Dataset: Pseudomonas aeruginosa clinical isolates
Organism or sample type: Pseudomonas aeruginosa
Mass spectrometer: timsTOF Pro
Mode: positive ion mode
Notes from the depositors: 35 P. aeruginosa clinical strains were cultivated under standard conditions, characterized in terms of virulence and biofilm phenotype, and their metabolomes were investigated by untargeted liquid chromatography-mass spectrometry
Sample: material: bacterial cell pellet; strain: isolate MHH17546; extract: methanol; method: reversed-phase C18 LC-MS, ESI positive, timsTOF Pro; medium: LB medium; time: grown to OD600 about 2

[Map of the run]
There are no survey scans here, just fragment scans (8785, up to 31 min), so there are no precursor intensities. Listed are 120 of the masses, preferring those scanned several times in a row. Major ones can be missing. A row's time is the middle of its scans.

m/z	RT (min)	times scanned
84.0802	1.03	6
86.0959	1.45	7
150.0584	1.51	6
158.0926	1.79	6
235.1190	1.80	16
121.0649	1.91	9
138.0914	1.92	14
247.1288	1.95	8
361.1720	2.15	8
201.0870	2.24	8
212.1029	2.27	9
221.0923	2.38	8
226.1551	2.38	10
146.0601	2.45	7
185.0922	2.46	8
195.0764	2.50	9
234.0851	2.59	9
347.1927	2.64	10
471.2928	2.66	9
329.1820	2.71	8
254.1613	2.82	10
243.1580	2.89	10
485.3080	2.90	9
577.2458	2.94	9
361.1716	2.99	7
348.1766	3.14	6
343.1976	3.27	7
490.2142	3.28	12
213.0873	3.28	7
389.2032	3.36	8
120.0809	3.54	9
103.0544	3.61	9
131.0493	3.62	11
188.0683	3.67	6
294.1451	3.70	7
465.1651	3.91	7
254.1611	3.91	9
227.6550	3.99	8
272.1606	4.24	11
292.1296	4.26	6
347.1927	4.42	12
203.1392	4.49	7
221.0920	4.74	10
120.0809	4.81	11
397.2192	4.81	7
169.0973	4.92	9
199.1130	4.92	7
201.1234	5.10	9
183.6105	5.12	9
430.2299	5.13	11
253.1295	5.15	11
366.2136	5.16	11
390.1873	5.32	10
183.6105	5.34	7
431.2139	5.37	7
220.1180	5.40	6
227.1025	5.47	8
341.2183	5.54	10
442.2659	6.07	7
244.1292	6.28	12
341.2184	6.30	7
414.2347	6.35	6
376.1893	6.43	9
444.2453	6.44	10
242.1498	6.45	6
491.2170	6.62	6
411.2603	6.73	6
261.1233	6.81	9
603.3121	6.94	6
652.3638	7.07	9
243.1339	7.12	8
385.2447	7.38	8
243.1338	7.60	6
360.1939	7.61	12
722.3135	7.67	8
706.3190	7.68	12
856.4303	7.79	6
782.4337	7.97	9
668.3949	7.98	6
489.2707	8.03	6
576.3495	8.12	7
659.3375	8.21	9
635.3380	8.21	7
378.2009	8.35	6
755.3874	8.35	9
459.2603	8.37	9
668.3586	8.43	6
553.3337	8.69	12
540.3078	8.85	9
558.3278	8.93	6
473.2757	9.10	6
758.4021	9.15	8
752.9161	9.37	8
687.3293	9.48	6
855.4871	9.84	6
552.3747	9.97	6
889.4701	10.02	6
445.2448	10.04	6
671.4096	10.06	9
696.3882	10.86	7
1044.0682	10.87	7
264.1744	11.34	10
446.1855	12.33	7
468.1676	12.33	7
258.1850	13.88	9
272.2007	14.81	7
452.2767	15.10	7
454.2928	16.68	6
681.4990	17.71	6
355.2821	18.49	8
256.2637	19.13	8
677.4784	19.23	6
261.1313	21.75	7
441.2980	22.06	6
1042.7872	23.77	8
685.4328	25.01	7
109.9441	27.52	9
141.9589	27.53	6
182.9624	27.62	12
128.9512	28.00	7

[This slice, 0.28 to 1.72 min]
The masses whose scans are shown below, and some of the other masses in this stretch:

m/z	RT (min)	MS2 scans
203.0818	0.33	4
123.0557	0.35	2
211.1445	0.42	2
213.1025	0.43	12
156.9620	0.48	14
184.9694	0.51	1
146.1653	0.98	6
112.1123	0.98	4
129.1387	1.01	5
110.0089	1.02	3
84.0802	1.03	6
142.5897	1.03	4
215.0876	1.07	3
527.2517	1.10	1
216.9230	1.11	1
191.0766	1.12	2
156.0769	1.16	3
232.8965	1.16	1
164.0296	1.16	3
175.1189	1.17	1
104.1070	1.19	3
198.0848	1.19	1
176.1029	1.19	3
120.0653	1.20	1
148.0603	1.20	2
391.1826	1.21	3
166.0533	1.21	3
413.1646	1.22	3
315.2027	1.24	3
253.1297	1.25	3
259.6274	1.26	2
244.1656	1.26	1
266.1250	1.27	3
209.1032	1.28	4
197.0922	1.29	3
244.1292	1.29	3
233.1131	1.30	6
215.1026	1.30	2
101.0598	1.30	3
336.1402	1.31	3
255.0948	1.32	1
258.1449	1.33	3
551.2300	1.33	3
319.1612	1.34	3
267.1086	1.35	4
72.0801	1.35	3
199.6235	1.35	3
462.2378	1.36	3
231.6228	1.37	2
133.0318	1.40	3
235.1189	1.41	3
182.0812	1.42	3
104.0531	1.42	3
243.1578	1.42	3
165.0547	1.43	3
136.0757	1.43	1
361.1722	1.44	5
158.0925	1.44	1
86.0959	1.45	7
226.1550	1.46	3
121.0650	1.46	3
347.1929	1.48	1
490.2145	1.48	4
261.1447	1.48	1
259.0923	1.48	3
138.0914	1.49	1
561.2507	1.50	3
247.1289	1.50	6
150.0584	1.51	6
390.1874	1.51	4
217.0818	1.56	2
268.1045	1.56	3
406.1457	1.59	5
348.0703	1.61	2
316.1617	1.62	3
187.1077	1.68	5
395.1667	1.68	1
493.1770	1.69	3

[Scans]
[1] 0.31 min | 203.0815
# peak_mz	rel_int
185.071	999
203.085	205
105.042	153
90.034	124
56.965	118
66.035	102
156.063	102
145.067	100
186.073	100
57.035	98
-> Likely Vasicinone, O=c1c2ccccc2nc2n1CCC2O (C11H10N2O2, [M+H]+).
Possible structures for C11H10N2O2 [M+H]+ (probability): Vasicinone, O=c1c2ccccc2nc2n1CCC2O, p=0.71; other, p=0.29
Peak formulas, by exact mass: 90.034 C6H4N+; 185.071 C11H9N2O+

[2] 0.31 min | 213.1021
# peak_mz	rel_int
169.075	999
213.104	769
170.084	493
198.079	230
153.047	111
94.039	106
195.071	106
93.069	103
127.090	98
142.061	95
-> Ion C13H13N2O+, likely [M+H]+ of C13H12N2O; structure open. This scan alone may not settle the call.
Possible structures for C13H12N2O [M+H]+ (probability): Harmine, COc1ccc2c(c1)[nH]c1c(C)nccc12, p=0.35; 6-Methoxyharman, COc1ccc2[nH]c3c(C)nccc3c2c1, p=0.11; other, p=0.54
Peak formulas, by exact mass: 169.075 C11H9N2+; 170.084 C11H10N2+•; 198.079 C12H10N2O+•; 213.104 C13H13N2O+ (precursor)

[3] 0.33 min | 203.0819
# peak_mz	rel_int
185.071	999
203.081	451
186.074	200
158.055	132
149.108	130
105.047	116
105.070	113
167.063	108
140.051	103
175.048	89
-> Ion C11H11N2O2+, likely [M+H]+ of C11H10N2O2; structure open.
Possible structures for C11H10N2O2 [M+H]+ (probability): Vasicinone, O=c1c2ccccc2nc2n1CCC2O, p=0.29; 4-(4-methyl-3-pyridinyl)-1H-pyrrole-3-carboxylic acid, Cc1ccncc1-c1c[nH]cc1C(=O)O, p=0.04; other, p=0.67
Peak formulas, by exact mass: 105.070 C8H9+; 185.071 C11H9N2O+; 203.081 C11H11N2O2+ (precursor)

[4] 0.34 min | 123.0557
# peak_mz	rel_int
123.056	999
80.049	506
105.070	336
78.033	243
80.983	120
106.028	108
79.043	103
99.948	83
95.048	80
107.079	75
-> Tentative composition C6H7N2O+. This scan alone may not settle the call.

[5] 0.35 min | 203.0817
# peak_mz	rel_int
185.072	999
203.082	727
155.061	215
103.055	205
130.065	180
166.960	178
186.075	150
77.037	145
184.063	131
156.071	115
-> [M+H]+ of C11H10N2O2; best candidate, uncertain: Vasicinone, O=c1c2ccccc2nc2n1CCC2O. Class: Diazanaphthalenes.
Possible structures for C11H10N2O2 [M+H]+ (probability): Vasicinone, O=c1c2ccccc2nc2n1CCC2O, p=0.58; other, p=0.42
Peak formulas, by exact mass: 103.055 C8H7+; 130.065 C9H8N+; 155.061 C10H7N2+; 184.063 C11H8N2O+•; 185.072 C11H9N2O+; 203.082 C11H11N2O2+ (precursor)

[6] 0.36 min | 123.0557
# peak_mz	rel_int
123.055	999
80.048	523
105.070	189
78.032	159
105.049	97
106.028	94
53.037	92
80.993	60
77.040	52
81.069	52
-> The ion is C6H7N2O+. This scan alone may not settle the call.

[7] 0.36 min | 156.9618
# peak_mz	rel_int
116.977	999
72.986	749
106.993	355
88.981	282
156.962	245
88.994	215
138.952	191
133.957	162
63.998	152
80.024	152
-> Mass differences fit H2O to 138.952. No formula scored well. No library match.

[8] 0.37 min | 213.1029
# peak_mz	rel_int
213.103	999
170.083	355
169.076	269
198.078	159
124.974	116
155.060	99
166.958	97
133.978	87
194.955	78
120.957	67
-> Ion C13H13N2O+, likely [M+H]+ of C13H12N2O; structure open.

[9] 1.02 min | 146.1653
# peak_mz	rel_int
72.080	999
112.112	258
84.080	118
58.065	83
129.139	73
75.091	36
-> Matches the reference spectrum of spermidine. Formula C7H19N3, ion [M+H]+, structure NCCCCNCCCN. Compound class: Organonitrogen compounds.
Peak formulas, by exact mass: 58.065 C3H8N+; 72.080 C4H10N+; 75.091 C3H11N2+; 129.139 C7H17N2+

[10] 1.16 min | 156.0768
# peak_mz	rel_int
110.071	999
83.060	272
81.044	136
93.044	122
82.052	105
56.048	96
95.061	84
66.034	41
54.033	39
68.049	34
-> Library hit: histidine; C6H9N3O2; [M+H]+; C(N)(Cc1c[nH]cn1)C(=O)O. Class: Organic acids and derivatives > Carboxylic acids and derivatives.
Peak formulas, by exact mass: 54.033 C3H4N+; 68.049 C4H6N+; 81.044 C4H5N2+; 83.060 C4H7N2+; 93.044 C5H5N2+; 95.061 C5H7N2+; 110.071 C5H8N3+ histidine immonium

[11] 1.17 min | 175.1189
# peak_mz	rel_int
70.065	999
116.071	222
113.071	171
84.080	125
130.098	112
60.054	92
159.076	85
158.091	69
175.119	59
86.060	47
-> Tentative: Arginine (C6H14N4O2, [M+H]+), N(CCCC(N)C(=O)O)C(=N)N, or a close isomer.
Peak formulas, by exact mass: 70.065 C4H8N+; 116.071 C5H10NO2+; 130.098 C5H12N3O+; 175.119 C6H15N4O2+ (precursor)

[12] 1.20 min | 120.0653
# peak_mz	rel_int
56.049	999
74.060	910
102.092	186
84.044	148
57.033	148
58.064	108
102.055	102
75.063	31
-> Ion C4H10NO3+, likely [M+H]+ of C4H9NO3; structure open. Class: Carboxylic acids and derivatives.
Possible structures for C4H9NO3 [M+H]+ (probability): threonine, CC(O)C(N)C(=O)O, p=0.16; other, p=0.84
Peak formulas, by exact mass: 56.049 C3H6N+; 57.033 C3H5O+; 58.064 C3H8N+; 74.060 C3H8NO+; 84.044 C4H6NO+; 102.055 C4H8NO2+

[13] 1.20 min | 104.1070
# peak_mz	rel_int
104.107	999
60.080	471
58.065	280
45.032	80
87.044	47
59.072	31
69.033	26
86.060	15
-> Choline, C[N+](C)(C)CCO; C5H14NO, [M]+. No standard was run. Class: Organonitrogen compounds.
Possible structures for C5H14NO [M]+ (probability): Choline, C[N+](C)(C)CCO, p=0.93; other, p=0.07
Peak formulas, by exact mass: 58.065 C3H8N+ dimethyliminium; 60.080 C3H10N+ protonated trimethylamine; 104.107 C5H14NO+ (precursor)

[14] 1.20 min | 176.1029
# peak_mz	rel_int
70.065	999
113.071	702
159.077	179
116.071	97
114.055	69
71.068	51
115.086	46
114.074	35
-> Citrulline, C6H13N3O3, [M+H]+, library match (level 2). SMILES NC(=O)NCCCC(N)C(=O)O.
Peak formulas, by exact mass: 70.065 C4H8N+; 113.071 C5H9N2O+; 114.055 C5H8NO2+; 115.086 C5H11N2O+; 116.071 C5H10NO2+; 159.077 C6H11N2O3+

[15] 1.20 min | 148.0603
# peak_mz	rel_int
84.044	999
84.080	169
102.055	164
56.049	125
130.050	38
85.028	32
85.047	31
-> [M+H]+ of glutamic acid (C5H9NO4); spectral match. NC(CCC(=O)O)C(=O)O. Compound class: Organic acids and derivatives / Carboxylic acids and derivatives.
Peak formulas, by exact mass: 56.049 C3H6N+; 84.044 C4H6NO+; 85.028 C4H5O2+; 102.055 C4H8NO2+; 130.050 C5H8NO3+

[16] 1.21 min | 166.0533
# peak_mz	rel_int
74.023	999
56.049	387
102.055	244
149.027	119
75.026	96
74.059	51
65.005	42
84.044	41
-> Methionine sulfoxide, C5H11NO3S, [M+H]+, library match (level 2). SMILES NC(CCS(C)=O)C(=O)O. (Organic acids and derivatives > Carboxylic acids and derivatives).
Peak formulas, by exact mass: 56.049 C3H6N+; 65.005 CH5OS+; 74.023 C2H4NO2+; 74.059 C3H8NO+; 84.044 C4H6NO+; 102.055 C4H8NO2+; 149.027 C5H9O3S+

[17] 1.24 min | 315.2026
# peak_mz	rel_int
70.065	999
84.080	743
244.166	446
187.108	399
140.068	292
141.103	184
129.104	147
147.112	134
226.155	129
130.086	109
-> Putatively alanylprolyllysine (C14H26N4O4, [M+H]+): CC(N)C(=O)N1CCCC1C(=O)NC(CCCCN)C(=O)O.
Peak formulas, by exact mass: 70.065 C4H8N+ pyrrolinium (proline/pyrrolidine immonium); 84.080 C5H10N+; 130.086 C6H12NO2+; 141.103 C7H13N2O+; 147.112 C6H15N2O2+; 187.108 C8H15N2O3+; 226.155 C11H20N3O2+; 244.166 C11H22N3O3+

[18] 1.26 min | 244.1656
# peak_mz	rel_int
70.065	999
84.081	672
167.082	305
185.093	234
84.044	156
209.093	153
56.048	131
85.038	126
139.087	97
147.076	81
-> The ion is C11H22N3O3+. Class: Carboxylic acids and derivatives. May be an in-source fragment.
Peak formulas, by exact mass: 70.065 C4H8N+; 84.044 C4H6NO+; 84.081 C5H10N+; 139.087 C7H11N2O+; 147.076 C5H11N2O3+; 167.082 C8H11N2O2+; 185.093 C8H13N2O3+

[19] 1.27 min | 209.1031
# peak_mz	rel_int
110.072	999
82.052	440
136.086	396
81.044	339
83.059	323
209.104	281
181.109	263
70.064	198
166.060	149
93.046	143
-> Ion C9H13N4O2+, likely [M+H]+ of C9H12N4O2; structure open. Class: Carboxylic acids and derivatives.
Possible structures for C9H12N4O2 [M+H]+ (probability): 3-(1H-imidazol-5-ylmethyl)-6-methylpiperazine-2,5-dione, CC1NC(=O)C(Cc2cnc[nH]2)NC1=O (in silico), p=0.15; CC1N=C(C(N)Cc2cnc[nH]2)OC1=O (in silico), p=0.03; other, p=0.82
Peak formulas, by exact mass: 70.064 C4H8N+; 81.044 C4H5N2+; 83.059 C4H7N2+; 93.046 C5H5N2+; 110.072 C5H8N3+; 136.086 C7H10N3+; 166.060 C7H8N3O2+; 181.109 C8H13N4O+; 209.104 C9H13N4O2+ (precursor)

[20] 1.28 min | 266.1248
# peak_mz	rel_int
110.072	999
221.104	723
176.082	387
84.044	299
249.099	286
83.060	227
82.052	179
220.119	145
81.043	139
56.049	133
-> Ion C11H16N5O3+, likely [M+H]+ of C11H15N5O3; structure open. Class: Carboxylic acids and derivatives.
Possible structures (probability): NC(=O)CCC1NC(=O)C(Cc2cnc[nH]2)NC1=O as [M+H]+ (in silico), p=0.16; NC(=O)C(Cc1cnc[nH]1)NC(=O)C1CCC(=O)N1 as [M+H]+, p=0.06; glutaminylhistidine, NC(=O)CCC(N)C(=O)NC(Cc1cnc[nH]1)C(=O)O as [M+H-H2O]+, p=0.03; other, p=0.75
Peak formulas, by exact mass: 56.049 C3H6N+; 83.060 C4H7N2+; 84.044 C4H6NO+; 110.072 C5H8N3+; 176.082 C9H10N3O+; 220.119 C10H14N5O+; 221.104 C10H13N4O2+; 249.099 C11H13N4O3+

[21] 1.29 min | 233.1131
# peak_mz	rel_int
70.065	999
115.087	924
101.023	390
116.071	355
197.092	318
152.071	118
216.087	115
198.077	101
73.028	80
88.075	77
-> The ion is C9H17N2O5+. Class: Carboxylic acids and derivatives.
Peak formulas, by exact mass: 70.065 C4H8N+; 73.028 C3H5O2+; 88.075 C4H10NO+; 101.023 C4H5O3+; 115.087 C5H11N2O+; 116.071 C5H10NO2+; 152.071 C8H10NO2+; 197.092 C9H13N2O3+; 198.077 C9H12NO4+; 216.087 C9H14NO5+

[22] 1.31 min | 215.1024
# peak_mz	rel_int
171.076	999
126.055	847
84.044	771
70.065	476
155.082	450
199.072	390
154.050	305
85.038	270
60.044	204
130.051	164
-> The ion is C9H15N2O4+.
Peak formulas, by exact mass: 60.044 C2H6NO+; 70.065 C4H8N+; 84.044 C4H6NO+; 126.055 C6H8NO2+; 154.050 C7H8NO3+; 155.082 C7H11N2O2+; 171.076 C7H11N2O3+; 199.072 C8H11N2O4+

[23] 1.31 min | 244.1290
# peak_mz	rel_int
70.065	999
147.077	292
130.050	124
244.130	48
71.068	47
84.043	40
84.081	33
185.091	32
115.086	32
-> The ion is C10H18N3O4+. Class: Carboxylic acids and derivatives. May be an in-source fragment.
Peak formulas, by exact mass: 70.065 C4H8N+; 130.050 C5H8NO3+; 147.077 C5H11N2O3+; 244.130 C10H18N3O4+ (precursor)

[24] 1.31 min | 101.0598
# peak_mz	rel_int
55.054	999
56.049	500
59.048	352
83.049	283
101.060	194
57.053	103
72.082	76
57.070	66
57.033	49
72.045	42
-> Ion C5H9O2+, likely [M+H]+ of C5H8O2; structure open.
Possible structures for C5H8O2 [M+H]+ (probability): 5-valerolactone, O=C1CCCCO1, p=0.49; 4-pentenoic acid, C=CCCC(=O)O, p=0.05; Gamma-Valerolactone, CC1CCC(=O)O1, p=0.05; Glutaraldehyde, O=CCCCC=O, p=0.03; other, p=0.38
Peak formulas, by exact mass: 55.054 C4H7+; 57.033 C3H5O+; 57.070 C4H9+; 83.049 C5H7O+; 101.060 C5H9O2+ (precursor)

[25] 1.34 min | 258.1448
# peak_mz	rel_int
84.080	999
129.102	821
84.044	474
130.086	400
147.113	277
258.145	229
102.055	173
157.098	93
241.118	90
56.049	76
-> The ion is C11H20N3O4+. Class: Carboxylic acids and derivatives.
Peak formulas, by exact mass: 56.049 C3H6N+; 84.044 C4H6NO+; 84.080 C5H10N+; 102.055 C4H8NO2+; 129.102 C6H13N2O+; 130.086 C6H12NO2+; 147.113 C6H15N2O2+; 157.098 C7H13N2O2+; 241.118 C11H17N2O4+; 258.145 C11H20N3O4+ (precursor)

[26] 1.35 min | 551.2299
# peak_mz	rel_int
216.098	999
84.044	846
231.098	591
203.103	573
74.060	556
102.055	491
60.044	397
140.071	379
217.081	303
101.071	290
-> Ion C20H35N6O12+, likely [M+H]+ of C20H34N6O12; structure open. Class: Carboxylic acids and derivatives.
Possible structures for C20H34N6O12 [M+H]+ (probability): CC(O)C(N)C(=O)NC(CCC(=O)O)C(=O)NC(CO)C(=O)NC(CCC(N)=O)C(=O)NC(CO)C(=O)O (in silico), p=0.11; other, p=0.89
Peak formulas, by exact mass: 60.044 C2H6NO+; 74.060 C3H8NO+; 84.044 C4H6NO+; 101.071 C4H9N2O+; 102.055 C4H8NO2+; 140.071 C7H10NO2+; 203.103 C8H15N2O4+; 216.098 C8H14N3O4+; 217.081 C8H13N2O5+

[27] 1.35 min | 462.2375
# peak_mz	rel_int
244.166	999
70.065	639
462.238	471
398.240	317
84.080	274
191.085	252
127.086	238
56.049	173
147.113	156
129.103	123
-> Ion C19H36N5O6S+, likely [M+H]+ of C19H35N5O6S; structure open.
Possible structures for C19H35N5O6S [M+H]+ (probability): CC(NC(=O)C(N)CCS(C)=O)C(=O)N1CCCC1C(=O)NC(CCCCN)C(=O)O (in silico), p=0.13; other, p=0.87
Peak formulas, by exact mass: 56.049 C3H6N+; 70.065 C4H8N+; 84.080 C5H10N+; 127.086 C6H11N2O+; 129.103 C6H13N2O+; 147.113 C6H15N2O2+; 244.166 C11H22N3O3+; 398.240 C18H32N5O5+; 462.238 C19H36N5O6S+ (precursor)

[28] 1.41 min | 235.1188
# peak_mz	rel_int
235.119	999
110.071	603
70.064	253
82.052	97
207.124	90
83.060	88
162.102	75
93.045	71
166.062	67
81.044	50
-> Neutral formula C11H14N4O2 ([M+H]+); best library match Cyclo(his-pro), SMILES O=C1NC(Cc2cnc[nH]2)C(=O)N2CCCC12. Class: Organic acids and derivatives / Carboxylic acids and derivatives.
Peak formulas, by exact mass: 70.064 C4H8N+; 81.044 C4H5N2+; 83.060 C4H7N2+; 93.045 C5H5N2+; 110.071 C5H8N3+; 162.102 C9H12N3+; 166.062 C7H8N3O2+; 207.124 C10H15N4O+; 235.119 C11H15N4O2+ (precursor)

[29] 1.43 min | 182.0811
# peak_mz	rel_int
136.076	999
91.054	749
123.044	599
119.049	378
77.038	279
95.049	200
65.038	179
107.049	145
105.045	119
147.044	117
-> [M+H]+ of Tyrosine (C9H11NO3); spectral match. NC(Cc1ccc(O)cc1)C(=O)O.
Peak formulas, by exact mass: 65.038 C5H5+; 77.038 C6H5+ phenyl; 91.054 C7H7+ benzyl/tropylium; 95.049 C6H7O+; 107.049 C7H7O+ hydroxybenzyl; 119.049 C8H7O+; 123.044 C7H7O2+; 136.076 C8H10NO+ tyrosine immonium; 147.044 C9H7O2+

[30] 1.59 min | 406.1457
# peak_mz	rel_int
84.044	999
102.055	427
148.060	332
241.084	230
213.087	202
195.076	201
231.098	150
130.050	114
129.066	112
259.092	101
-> Tentatively H-Glu-Glu-Glu-OH, NC(CCC(=O)O)C(=O)NC(CCC(=O)O)C(=O)NC(CCC(=O)O)C(=O)O or a related isomer (C15H23N3O10, [M+H]+).
Peak formulas, by exact mass: 84.044 C4H6NO+; 102.055 C4H8NO2+; 129.066 C5H9N2O2+; 130.050 C5H8NO3+; 148.060 C5H10NO4+; 195.076 C9H11N2O3+; 213.087 C9H13N2O4+; 231.098 C9H15N2O5+; 241.084 C13H11N3O2+•; 259.092 C10H15N2O6+

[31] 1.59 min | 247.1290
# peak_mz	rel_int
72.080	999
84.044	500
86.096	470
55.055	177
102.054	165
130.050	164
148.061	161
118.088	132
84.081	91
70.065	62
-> Likely Val-Glu, CC(C)C(N)C(=O)NC(CCC(=O)O)C(=O)O or a close isomer (C10H18N2O5, [M+H]+). Class: Carboxylic acids and derivatives.
Peak formulas, by exact mass: 55.055 C4H7+; 70.065 C4H8N+; 72.080 C4H10N+; 84.044 C4H6NO+; 84.081 C5H10N+; 86.096 C5H12N+; 102.054 C4H8NO2+; 130.050 C5H8NO3+; 148.061 C5H10NO4+

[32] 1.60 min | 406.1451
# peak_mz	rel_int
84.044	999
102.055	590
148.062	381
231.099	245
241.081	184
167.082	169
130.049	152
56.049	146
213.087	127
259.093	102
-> Tentatively H-Glu-Glu-Glu-OH, NC(CCC(=O)O)C(=O)NC(CCC(=O)O)C(=O)NC(CCC(=O)O)C(=O)O or a related isomer (C15H23N3O10, [M+H]+).
Peak formulas, by exact mass: 56.049 C3H6N+; 84.044 C4H6NO+; 102.055 C4H8NO2+; 130.049 C5H8NO3+; 167.082 C8H11N2O2+; 213.087 C9H13N2O4+; 241.081 C10H13N2O5+; 259.093 C10H15N2O6+

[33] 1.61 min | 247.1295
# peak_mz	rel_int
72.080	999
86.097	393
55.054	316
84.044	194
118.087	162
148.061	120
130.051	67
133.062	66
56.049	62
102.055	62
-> Likely Val-Glu, CC(C)C(N)C(=O)NC(CCC(=O)O)C(=O)O or a close isomer (C10H18N2O5, [M+H]+). Class: Carboxylic acids and derivatives.
Peak formulas, by exact mass: 55.054 C4H7+; 56.049 C3H6N+; 72.080 C4H10N+; 84.044 C4H6NO+; 86.097 C5H12N+; 102.055 C4H8NO2+; 118.087 C5H12NO2+; 148.061 C5H10NO4+

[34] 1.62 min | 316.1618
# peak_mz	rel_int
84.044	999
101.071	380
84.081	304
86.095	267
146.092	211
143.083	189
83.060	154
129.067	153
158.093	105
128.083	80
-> Tentative composition C12H22N5O5+.
Possible structures for C12H21N5O5 [M+H]+ (probability): N2-Acetyl-glutaminyl-glutamamide, CC(=O)NC(CCC(N)=O)C(=O)NC(CCC(N)=O)C(N)=O, p=0.48; other, p=0.52
Peak formulas, by exact mass: 83.060 C4H7N2+; 84.044 C4H6NO+; 84.081 C5H10N+; 101.071 C4H9N2O+; 129.067 C5H9N2O2+; 146.092 C5H12N3O2+; 158.093 C6H12N3O2+

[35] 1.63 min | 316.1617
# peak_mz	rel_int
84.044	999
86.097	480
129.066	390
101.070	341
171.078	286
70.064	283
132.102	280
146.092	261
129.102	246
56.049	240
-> Tentative composition C12H22N5O5+. Class: Carboxylic acids and derivatives.
Possible structures for C12H21N5O5 [M+H]+ (probability): N2-Acetyl-glutaminyl-glutamamide, CC(=O)NC(CCC(N)=O)C(=O)NC(CCC(N)=O)C(N)=O, p=0.43; CC(=O)NC(CCC(N)=O)C(=O)NC(=O)CCC(N)C(N)=O, p=0.06; other, p=0.51
Peak formulas, by exact mass: 56.049 C3H6N+; 84.044 C4H6NO+; 86.097 C5H12N+; 129.066 C5H9N2O2+; 129.102 C6H13N2O+; 132.102 C6H14NO2+; 146.092 C5H12N3O2+

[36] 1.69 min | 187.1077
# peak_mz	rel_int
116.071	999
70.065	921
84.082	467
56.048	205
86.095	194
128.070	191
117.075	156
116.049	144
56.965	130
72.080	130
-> Tentatively Alanyl-proline, CC(N)C(=O)N1CCCC1C(=O)O or a related isomer (C8H14N2O3, [M+H]+). Class: Carboxylic acids and derivatives. This scan alone may not settle the call.
Peak formulas, by exact mass: 70.065 C4H8N+; 84.082 C5H10N+; 116.049 C8H6N+; 116.071 C5H10NO2+; 128.070 C6H10NO2+

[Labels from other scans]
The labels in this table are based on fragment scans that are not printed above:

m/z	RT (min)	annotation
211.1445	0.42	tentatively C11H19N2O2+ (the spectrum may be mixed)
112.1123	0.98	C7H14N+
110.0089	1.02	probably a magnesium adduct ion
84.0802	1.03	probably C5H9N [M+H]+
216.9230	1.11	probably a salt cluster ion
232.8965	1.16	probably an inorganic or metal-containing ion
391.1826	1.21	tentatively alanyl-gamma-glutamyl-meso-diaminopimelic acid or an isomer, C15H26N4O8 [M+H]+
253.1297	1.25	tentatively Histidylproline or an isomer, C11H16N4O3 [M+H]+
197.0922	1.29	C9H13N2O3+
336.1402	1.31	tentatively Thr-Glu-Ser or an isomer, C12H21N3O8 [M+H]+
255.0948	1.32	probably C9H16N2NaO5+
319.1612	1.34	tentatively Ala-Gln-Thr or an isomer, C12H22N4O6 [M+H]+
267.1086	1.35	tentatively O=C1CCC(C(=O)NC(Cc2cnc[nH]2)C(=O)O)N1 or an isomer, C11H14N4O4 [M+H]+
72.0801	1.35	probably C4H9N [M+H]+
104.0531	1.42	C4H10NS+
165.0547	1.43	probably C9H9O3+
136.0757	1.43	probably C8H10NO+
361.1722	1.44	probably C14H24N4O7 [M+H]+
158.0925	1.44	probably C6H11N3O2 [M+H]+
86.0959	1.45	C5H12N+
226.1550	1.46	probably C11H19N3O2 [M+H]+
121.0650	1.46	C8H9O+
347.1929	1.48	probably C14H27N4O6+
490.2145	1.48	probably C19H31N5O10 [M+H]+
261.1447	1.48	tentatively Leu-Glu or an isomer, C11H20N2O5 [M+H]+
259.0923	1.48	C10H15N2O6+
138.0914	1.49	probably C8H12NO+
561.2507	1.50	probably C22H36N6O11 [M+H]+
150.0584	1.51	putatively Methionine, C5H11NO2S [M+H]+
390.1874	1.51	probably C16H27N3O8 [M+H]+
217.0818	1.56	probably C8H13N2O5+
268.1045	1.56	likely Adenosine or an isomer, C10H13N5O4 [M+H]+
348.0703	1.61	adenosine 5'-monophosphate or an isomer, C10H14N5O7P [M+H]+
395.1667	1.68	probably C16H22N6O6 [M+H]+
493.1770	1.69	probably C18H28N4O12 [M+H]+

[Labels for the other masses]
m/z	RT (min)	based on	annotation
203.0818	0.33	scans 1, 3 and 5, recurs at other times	likely Vasicinone, C11H10N2O2 [M+H]+ (perhaps background, or a peak's tail)
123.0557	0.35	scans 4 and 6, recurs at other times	tentatively C6H7N2O+ (perhaps background, or a peak's tail)
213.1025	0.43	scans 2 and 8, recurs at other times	probably C13H12N2O [M+H]+ (perhaps background, or a peak's tail)
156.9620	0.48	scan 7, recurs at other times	unassigned (perhaps background, or a peak's tail)
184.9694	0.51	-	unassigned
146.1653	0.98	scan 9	putatively spermidine, C7H19N3 [M+H]+
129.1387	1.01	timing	probably [M+H-NH3]+ of the molecule that gives 146.1653 (putatively spermidine)
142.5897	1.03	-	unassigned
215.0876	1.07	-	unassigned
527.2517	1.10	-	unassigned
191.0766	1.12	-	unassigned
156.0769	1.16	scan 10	putatively histidine, C6H9N3O2 [M+H]+
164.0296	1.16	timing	probably [M+2Na-H]+ of the molecule that gives 120.0653 (C4H9NO3)
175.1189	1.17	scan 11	tentatively Arginine or an isomer, C6H14N4O2 [M+H]+
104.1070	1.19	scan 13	Choline, C5H14NO [M]+
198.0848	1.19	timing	probably [M+Na]+ of the molecule that gives 176.1029 (putatively Citrulline)
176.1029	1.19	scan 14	putatively Citrulline, C6H13N3O3 [M+H]+
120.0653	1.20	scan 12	probably C4H9NO3 [M+H]+
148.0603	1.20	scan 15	putatively glutamic acid, C5H9NO4 [M+H]+
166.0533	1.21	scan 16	putatively Methionine sulfoxide, C5H11NO3S [M+H]+
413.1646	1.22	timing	probably [M+Na]+ of the molecule that gives 391.1826 (C15H26N4O8)
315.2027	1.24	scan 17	putatively alanylprolyllysine, C14H26N4O4 [M+H]+
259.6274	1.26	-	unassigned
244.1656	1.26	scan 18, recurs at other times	C11H22N3O3+ (perhaps background, or a peak's tail)
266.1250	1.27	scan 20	probably C11H15N5O3 [M+H]+
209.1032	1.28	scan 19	probably C9H12N4O2 [M+H]+
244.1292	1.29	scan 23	C10H18N3O4+
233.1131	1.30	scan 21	C9H17N2O5+
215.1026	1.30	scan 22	C9H15N2O4+
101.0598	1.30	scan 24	probably C5H8O2 [M+H]+
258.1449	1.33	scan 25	C11H20N3O4+
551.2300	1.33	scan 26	probably C20H34N6O12 [M+H]+
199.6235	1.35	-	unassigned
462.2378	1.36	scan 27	probably C19H35N5O6S [M+H]+
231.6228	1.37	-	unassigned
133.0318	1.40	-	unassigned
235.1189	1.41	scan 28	putatively Cyclo(his-pro), C11H14N4O2 [M+H]+
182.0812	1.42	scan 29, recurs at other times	putatively Tyrosine, C9H11NO3 [M+H]+ (perhaps background, or a peak's tail)
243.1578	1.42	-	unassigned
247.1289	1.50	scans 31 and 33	likely Val-Glu or an isomer, C10H18N2O5 [M+H]+
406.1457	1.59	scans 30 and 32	tentatively H-Glu-Glu-Glu-OH or an isomer, C15H23N3O10 [M+H]+
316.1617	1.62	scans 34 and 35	tentatively C12H22N5O5+
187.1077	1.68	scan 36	tentatively Alanyl-proline or an isomer, C8H14N2O3 [M+H]+

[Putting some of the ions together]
- At 0.98 min, 2 masses probably come from one molecule, putatively spermidine (C7H19N3): 146.1653 [M+H]+ and 129.1387 [M+H-NH3]+.
- At 1.19 min, 2 masses probably come from one molecule, putatively Citrulline (C6H13N3O3): 176.1029 [M+H]+ and 198.0848 [M+Na]+.
- At 1.20 min, 2 masses probably come from one molecule, C4H9NO3: 120.0653 [M+H]+ and 164.0296 [M+2Na-H]+.
- At 1.21 min, 2 masses probably come from one molecule, tentatively alanyl-gamma-glutamyl-meso-diaminopimelic acid or an isomer (C15H26N4O8): 391.1826 [M+H]+ and 413.1646 [M+Na]+.